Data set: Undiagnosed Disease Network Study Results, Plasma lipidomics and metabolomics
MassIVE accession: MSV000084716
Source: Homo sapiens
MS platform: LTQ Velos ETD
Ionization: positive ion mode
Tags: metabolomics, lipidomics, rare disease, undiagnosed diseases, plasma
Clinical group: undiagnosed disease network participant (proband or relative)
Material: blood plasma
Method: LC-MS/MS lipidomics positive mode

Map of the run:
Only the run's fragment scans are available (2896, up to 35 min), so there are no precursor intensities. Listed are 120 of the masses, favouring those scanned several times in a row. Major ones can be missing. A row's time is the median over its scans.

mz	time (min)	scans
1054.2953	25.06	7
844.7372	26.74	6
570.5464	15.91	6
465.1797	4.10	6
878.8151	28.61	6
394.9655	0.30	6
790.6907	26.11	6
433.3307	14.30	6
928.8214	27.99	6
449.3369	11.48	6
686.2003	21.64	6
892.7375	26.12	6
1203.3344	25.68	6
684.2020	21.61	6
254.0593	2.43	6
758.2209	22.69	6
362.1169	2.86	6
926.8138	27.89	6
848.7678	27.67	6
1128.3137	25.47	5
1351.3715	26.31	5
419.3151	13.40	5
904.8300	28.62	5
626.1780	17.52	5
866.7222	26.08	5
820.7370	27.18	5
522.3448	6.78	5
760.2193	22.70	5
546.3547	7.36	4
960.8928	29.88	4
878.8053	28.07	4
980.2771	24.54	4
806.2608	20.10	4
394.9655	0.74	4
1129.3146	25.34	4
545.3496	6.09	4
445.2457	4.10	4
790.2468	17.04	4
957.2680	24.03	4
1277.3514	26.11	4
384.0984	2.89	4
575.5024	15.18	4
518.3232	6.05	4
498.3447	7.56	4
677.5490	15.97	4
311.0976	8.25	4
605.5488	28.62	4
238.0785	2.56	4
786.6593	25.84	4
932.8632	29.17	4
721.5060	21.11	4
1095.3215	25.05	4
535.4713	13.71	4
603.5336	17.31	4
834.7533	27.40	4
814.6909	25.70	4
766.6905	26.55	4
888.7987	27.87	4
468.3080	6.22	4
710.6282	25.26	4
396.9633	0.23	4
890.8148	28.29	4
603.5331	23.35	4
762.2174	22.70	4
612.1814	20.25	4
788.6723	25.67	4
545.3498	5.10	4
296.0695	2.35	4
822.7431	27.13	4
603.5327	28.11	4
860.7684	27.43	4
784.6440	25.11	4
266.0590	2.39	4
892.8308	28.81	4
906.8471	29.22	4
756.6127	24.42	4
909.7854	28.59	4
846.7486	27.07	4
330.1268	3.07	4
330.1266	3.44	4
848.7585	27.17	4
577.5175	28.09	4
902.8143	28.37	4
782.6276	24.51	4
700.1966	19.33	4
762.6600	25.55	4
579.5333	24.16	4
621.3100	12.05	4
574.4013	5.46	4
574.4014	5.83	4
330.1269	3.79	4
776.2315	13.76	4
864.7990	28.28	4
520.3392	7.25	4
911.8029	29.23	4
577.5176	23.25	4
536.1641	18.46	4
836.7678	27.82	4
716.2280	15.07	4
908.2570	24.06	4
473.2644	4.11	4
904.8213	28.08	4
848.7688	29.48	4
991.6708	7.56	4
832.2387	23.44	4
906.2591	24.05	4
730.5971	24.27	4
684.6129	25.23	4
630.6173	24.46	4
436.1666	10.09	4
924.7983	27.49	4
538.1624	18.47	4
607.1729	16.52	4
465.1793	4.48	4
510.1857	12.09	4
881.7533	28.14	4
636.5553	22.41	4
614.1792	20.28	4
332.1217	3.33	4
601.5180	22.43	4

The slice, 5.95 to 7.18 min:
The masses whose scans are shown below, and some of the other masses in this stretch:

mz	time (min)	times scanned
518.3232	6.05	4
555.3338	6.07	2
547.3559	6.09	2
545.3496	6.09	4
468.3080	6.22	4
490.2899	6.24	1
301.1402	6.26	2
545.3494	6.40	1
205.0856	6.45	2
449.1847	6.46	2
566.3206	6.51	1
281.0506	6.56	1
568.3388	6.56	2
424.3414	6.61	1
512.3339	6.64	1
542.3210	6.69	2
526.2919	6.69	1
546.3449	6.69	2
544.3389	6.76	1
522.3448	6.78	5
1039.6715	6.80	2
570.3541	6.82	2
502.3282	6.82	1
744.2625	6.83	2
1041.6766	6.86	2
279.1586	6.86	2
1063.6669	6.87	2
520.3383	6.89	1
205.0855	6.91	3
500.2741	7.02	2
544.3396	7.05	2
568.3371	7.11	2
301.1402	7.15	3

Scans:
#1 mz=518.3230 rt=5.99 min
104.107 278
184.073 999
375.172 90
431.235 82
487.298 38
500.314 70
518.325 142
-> LPC 18:3, C26H48NO7P, [M+H]+; lysophosphatidylcholine by its class-specific fragments.
Fragment ions: 104.107 C5H14NO+; 184.073 C5H15NO4P+; 500.314 C26H47NO6P+; 518.325 C26H49NO7P+ (precursor)

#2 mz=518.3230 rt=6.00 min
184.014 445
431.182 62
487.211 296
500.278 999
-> Ion formula C26H49NO7P+; adduct and structure open. This scan alone may not settle the call. Some main peaks are unassigned, so the spectrum may be mixed.

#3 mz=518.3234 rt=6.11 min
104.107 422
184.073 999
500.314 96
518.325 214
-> lysophosphatidylcholine; LPC 18:3; C26H48NO7P; [M+H]+. The chain is known only by its carbons and double bonds.
Fragment ions: 104.107 C5H14NO+; 184.073 C5H15NO4P+; 500.314 C26H47NO6P+; 518.325 C26H49NO7P+ (precursor)

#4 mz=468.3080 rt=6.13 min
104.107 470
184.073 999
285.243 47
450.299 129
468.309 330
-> Lipid: LPC 14:0 (C22H46NO7P, [M+H]+). The spectrum gives chain length, not branching or attachment site.
Fragment ions: 104.107 C5H14NO+; 184.073 C5H15NO4P+; 285.243 C17H33O3+; 450.299 C22H45NO6P+; 468.309 C22H47NO7P+ (precursor)

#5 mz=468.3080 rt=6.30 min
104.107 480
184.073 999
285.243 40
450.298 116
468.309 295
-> Fragments are those of a lysophosphatidylcholine. Mass fits LPC 14:0, C22H46NO7P, as [M+H]+. The spectrum gives chain length, not branching or attachment site.
Fragment ions: 104.107 C5H14NO+; 184.073 C5H15NO4P+; 450.298 C22H45NO6P+; 468.309 C22H47NO7P+ (precursor)

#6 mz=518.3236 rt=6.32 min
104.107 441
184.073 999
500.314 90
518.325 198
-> Fragments are those of a lysophosphatidylcholine. Mass fits LPC 18:3, C26H48NO7P, as [M+H]+.
Fragment ions: 104.107 C5H14NO+; 184.073 C5H15NO4P+; 500.314 C26H47NO6P+; 518.325 C26H49NO7P+ (precursor)

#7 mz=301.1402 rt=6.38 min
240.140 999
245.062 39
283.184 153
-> Ion formula C16H22NaO4+; adduct and structure open. This ion alone may not settle the call. Some main peaks are unassigned, so the spectrum may be mixed.

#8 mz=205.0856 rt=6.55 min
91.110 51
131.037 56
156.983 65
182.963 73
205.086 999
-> Best ion formula, uncertain: C12H13O3+. This scan alone may not settle the call.

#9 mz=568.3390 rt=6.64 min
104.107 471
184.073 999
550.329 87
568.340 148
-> [M+H]+ of LPC 22:6, C30H50NO7P (rule-based lipid annotation). The chain is known only by its carbons and double bonds.
Fragment ions: 104.107 C5H14NO+; 184.073 C5H15NO4P+; 550.329 C30H49NO6P+; 568.340 C30H51NO7P+ (precursor)

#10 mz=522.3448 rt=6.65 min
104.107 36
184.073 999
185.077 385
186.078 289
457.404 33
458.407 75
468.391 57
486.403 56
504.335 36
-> Best ion formula, uncertain: C26H51NO7P+. The selected precursor is its M+2 isotope peak. (p = 0.54)

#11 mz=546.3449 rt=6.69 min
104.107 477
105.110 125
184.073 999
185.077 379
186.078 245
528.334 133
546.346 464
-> Best ion formula, uncertain: C28H51NO7P+. The selected precursor is its M+2 isotope peak. (p = 0.57)

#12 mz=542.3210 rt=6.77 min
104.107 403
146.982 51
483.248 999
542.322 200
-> Likely formula C26H50NO7P ([M+Na]+, ion C26H50NNaO7P+). (p = 0.99). Class: Glycerophospholipids.
Fragment ions: 104.107 C5H14NO+; 146.982 C2H5NaO4P+; 483.248 C23H41NaO7P+; 542.322 C26H50NNaO7P+ (precursor)

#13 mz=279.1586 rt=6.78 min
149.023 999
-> Tentatively Dibutyl phthalate, CCCCOC(=O)c1ccccc1C(=O)OCCCC or a related isomer (C16H22O4, [M+H]+). (p = 0.52). Class: Benzene and substituted derivatives.
Fragment ions: 149.023 C8H5O3+

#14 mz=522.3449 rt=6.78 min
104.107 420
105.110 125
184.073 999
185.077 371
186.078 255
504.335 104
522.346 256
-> A weak lead: LPC 18:2, C26H50NO7P, [M+H]+. The selected precursor is its M+2 isotope peak. (p = 0.57)

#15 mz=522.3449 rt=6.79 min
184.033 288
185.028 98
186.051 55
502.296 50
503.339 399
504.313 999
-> Best ion formula, uncertain: C26H51NO7P+. The selected precursor is its M+2 isotope peak.

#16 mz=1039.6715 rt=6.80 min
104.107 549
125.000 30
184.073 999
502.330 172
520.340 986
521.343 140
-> Best ion formula, uncertain: C52H101N2O14P2+. (p = 0.84). Class: Glycerophospholipids.
Fragment ions: 104.107 C5H14NO+; 184.073 C5H15NO4P+

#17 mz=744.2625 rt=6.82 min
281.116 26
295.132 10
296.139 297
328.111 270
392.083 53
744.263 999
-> Formula candidates: C38H43NNaO13+, score 0.16.

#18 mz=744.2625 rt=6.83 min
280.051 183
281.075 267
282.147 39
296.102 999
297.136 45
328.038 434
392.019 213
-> Formula candidates: C38H43NNaO13+, score 0.16.

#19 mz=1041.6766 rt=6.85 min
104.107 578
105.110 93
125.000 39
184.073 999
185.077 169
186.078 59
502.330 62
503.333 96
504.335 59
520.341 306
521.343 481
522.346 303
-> Best ion formula, uncertain: C52H101N2O14P2+. The selected precursor is its M+2 isotope peak. (p = 0.78)

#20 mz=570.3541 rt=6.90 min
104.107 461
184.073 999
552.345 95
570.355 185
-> [M+H]+ of LPC 22:5, C30H52NO7P (rule-based lipid annotation). Double-bond position and branching are not determined.
Fragment ions: 104.107 C5H14NO+; 184.073 C5H15NO4P+; 552.345 C30H51NO6P+; 570.355 C30H53NO7P+ (precursor)

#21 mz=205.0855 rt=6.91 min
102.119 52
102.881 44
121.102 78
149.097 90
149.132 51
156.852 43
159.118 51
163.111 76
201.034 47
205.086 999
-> Best ion formula, uncertain: C12H13O3+.

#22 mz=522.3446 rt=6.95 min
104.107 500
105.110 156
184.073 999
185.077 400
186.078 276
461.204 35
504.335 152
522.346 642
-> A weak lead: LPC 18:2, C26H50NO7P, [M+H]+. The selected precursor is its M+2 isotope peak. (p = 0.68)

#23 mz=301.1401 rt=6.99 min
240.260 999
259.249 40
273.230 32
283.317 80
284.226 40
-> Best ion formula, uncertain: C16H22NaO4+. This scan alone may not settle the call. Some main peaks are unassigned, so the spectrum may be mixed.

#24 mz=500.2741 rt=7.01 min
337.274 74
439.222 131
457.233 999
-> A weak lead: LPE 18:2, C23H44NO7P, [M+Na]+. (p = 0.53).
Fragment ions: 337.274 C21H37O3+; 439.222 C21H37NaO6P+; 457.233 C21H39NaO7P+

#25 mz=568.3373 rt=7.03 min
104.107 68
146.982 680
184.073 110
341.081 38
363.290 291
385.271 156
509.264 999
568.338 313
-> Lipid LPC 20:3 (C28H52NO7P, [M+Na]+); chains and positions are not fixed. (p = 0.94).
Fragment ions: 104.107 C5H14NO+; 146.982 C2H5NaO4P+; 363.290 C23H39O3+; 509.264 C25H43NaO7P+; 568.338 C28H52NNaO7P+ (precursor)

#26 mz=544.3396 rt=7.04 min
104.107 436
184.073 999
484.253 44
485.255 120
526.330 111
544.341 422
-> [M+H]+ of LPC 20:4, C28H50NO7P (rule-based lipid annotation). The chain is known only by its carbons and double bonds.
Fragment ions: 104.107 C5H14NO+; 184.073 C5H15NO4P+; 526.330 C28H49NO6P+; 544.341 C28H51NO7P+ (precursor)

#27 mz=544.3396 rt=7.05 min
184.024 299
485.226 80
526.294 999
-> Ion formula C28H51NO7P+; adduct and structure open. This scan alone may not settle the call. Some main peaks are unassigned, so the spectrum may be mixed.

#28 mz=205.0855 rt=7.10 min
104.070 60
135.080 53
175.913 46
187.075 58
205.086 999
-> Likely formula C12H12O3 ([M+H]+, ion C12H13O3+). (p = 0.77).
Ranked candidates for C12H12O3 [M+H]+: 1-(5-hydroxy-2,5-dihydrocyclohepta[b]pyran-7-yl)ethanone, CC(=O)C1=CC(O)C2=C(C=C1)OCC=C2: 0.07; O=C1C=CC2OC13CCCC31OC=CC21: 0.04; 4-(3-hydroxy-3-methylbut-1-ynyl)benzoic acid, CC(C)(O)C#Cc1ccc(C(=O)O)cc1: 0.03; something else: 0.86
Fragment ions: 135.080 C9H11O+; 187.075 C12H11O2+; 205.086 C12H13O3+ (precursor)

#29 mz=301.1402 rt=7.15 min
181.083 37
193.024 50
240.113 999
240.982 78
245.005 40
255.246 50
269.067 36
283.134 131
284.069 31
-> Tentatively 2-O-butan-2-yl 1-O-butyl benzene-1,2-dicarboxylate, CCCCOC(=O)c1ccccc1C(=O)OC(C)CC or a related isomer (C16H22O4, [M+Na]+). (p = 0.51). Class: Benzene and substituted derivatives. This ion alone may not settle the call.
Fragment ions: 240.113 C14H17NaO2+•

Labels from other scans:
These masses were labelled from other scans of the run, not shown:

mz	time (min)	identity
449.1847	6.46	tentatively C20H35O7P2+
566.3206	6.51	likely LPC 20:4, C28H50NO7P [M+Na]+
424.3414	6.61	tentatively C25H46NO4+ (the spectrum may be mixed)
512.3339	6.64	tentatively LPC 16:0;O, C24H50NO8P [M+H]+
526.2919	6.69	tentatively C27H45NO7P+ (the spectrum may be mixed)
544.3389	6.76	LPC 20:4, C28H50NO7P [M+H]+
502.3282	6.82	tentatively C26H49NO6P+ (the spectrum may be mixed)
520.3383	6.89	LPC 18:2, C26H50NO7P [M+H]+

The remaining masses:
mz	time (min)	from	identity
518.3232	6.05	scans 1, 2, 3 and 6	LPC 18:3, C26H48NO7P [M+H]+
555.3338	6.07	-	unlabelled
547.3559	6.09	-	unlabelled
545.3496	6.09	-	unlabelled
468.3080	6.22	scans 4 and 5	LPC 14:0, C22H46NO7P [M+H]+
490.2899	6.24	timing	probably [M+Na]+ of the molecule that gives 468.3080 (LPC 14:0)
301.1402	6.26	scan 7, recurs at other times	probably C16H22NaO4+ (the spectrum may be mixed) (perhaps background, or a peak's tail)
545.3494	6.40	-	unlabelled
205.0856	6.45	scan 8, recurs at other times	tentatively C12H13O3+ (perhaps background, or a peak's tail)
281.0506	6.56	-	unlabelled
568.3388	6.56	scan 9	LPC 22:6, C30H50NO7P [M+H]+
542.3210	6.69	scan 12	probably C26H50NO7P [M+Na]+
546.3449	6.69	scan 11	perhaps an isotope peak of C28H51NO7P+
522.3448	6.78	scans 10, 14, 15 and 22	perhaps an isotope peak of C26H51NO7P+
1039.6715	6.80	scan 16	tentatively C52H101N2O14P2+
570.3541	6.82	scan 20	LPC 22:5, C30H52NO7P [M+H]+
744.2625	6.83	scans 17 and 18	unlabelled
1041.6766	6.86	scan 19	perhaps an isotope peak of C52H101N2O14P2+
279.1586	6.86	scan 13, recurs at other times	tentatively Dibutyl phthalate or an isomer, C16H22O4 [M+H]+, usually a lab contaminant (perhaps background, or a peak's tail)
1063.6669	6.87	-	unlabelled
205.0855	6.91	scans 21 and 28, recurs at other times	probably C12H12O3 [M+H]+ (perhaps background, or a peak's tail)
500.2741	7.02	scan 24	tentatively LPE 18:2, C23H44NO7P [M+Na]+
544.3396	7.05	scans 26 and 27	LPC 20:4, C28H50NO7P [M+H]+
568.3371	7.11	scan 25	LPC 20:3, C28H52NO7P [M+Na]+
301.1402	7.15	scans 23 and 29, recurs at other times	tentatively 2-O-butan-2-yl 1-O-butyl benzene-1,2-dicarboxylate or an isomer, C16H22O4 [M+Na]+, usually a lab contaminant (perhaps background, or a peak's tail)

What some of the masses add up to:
- At 6.22 min, 2 masses probably come from one molecule, LPC 14:0 (C22H46NO7P): 468.3080 [M+H]+ and 490.2899 [M+Na]+.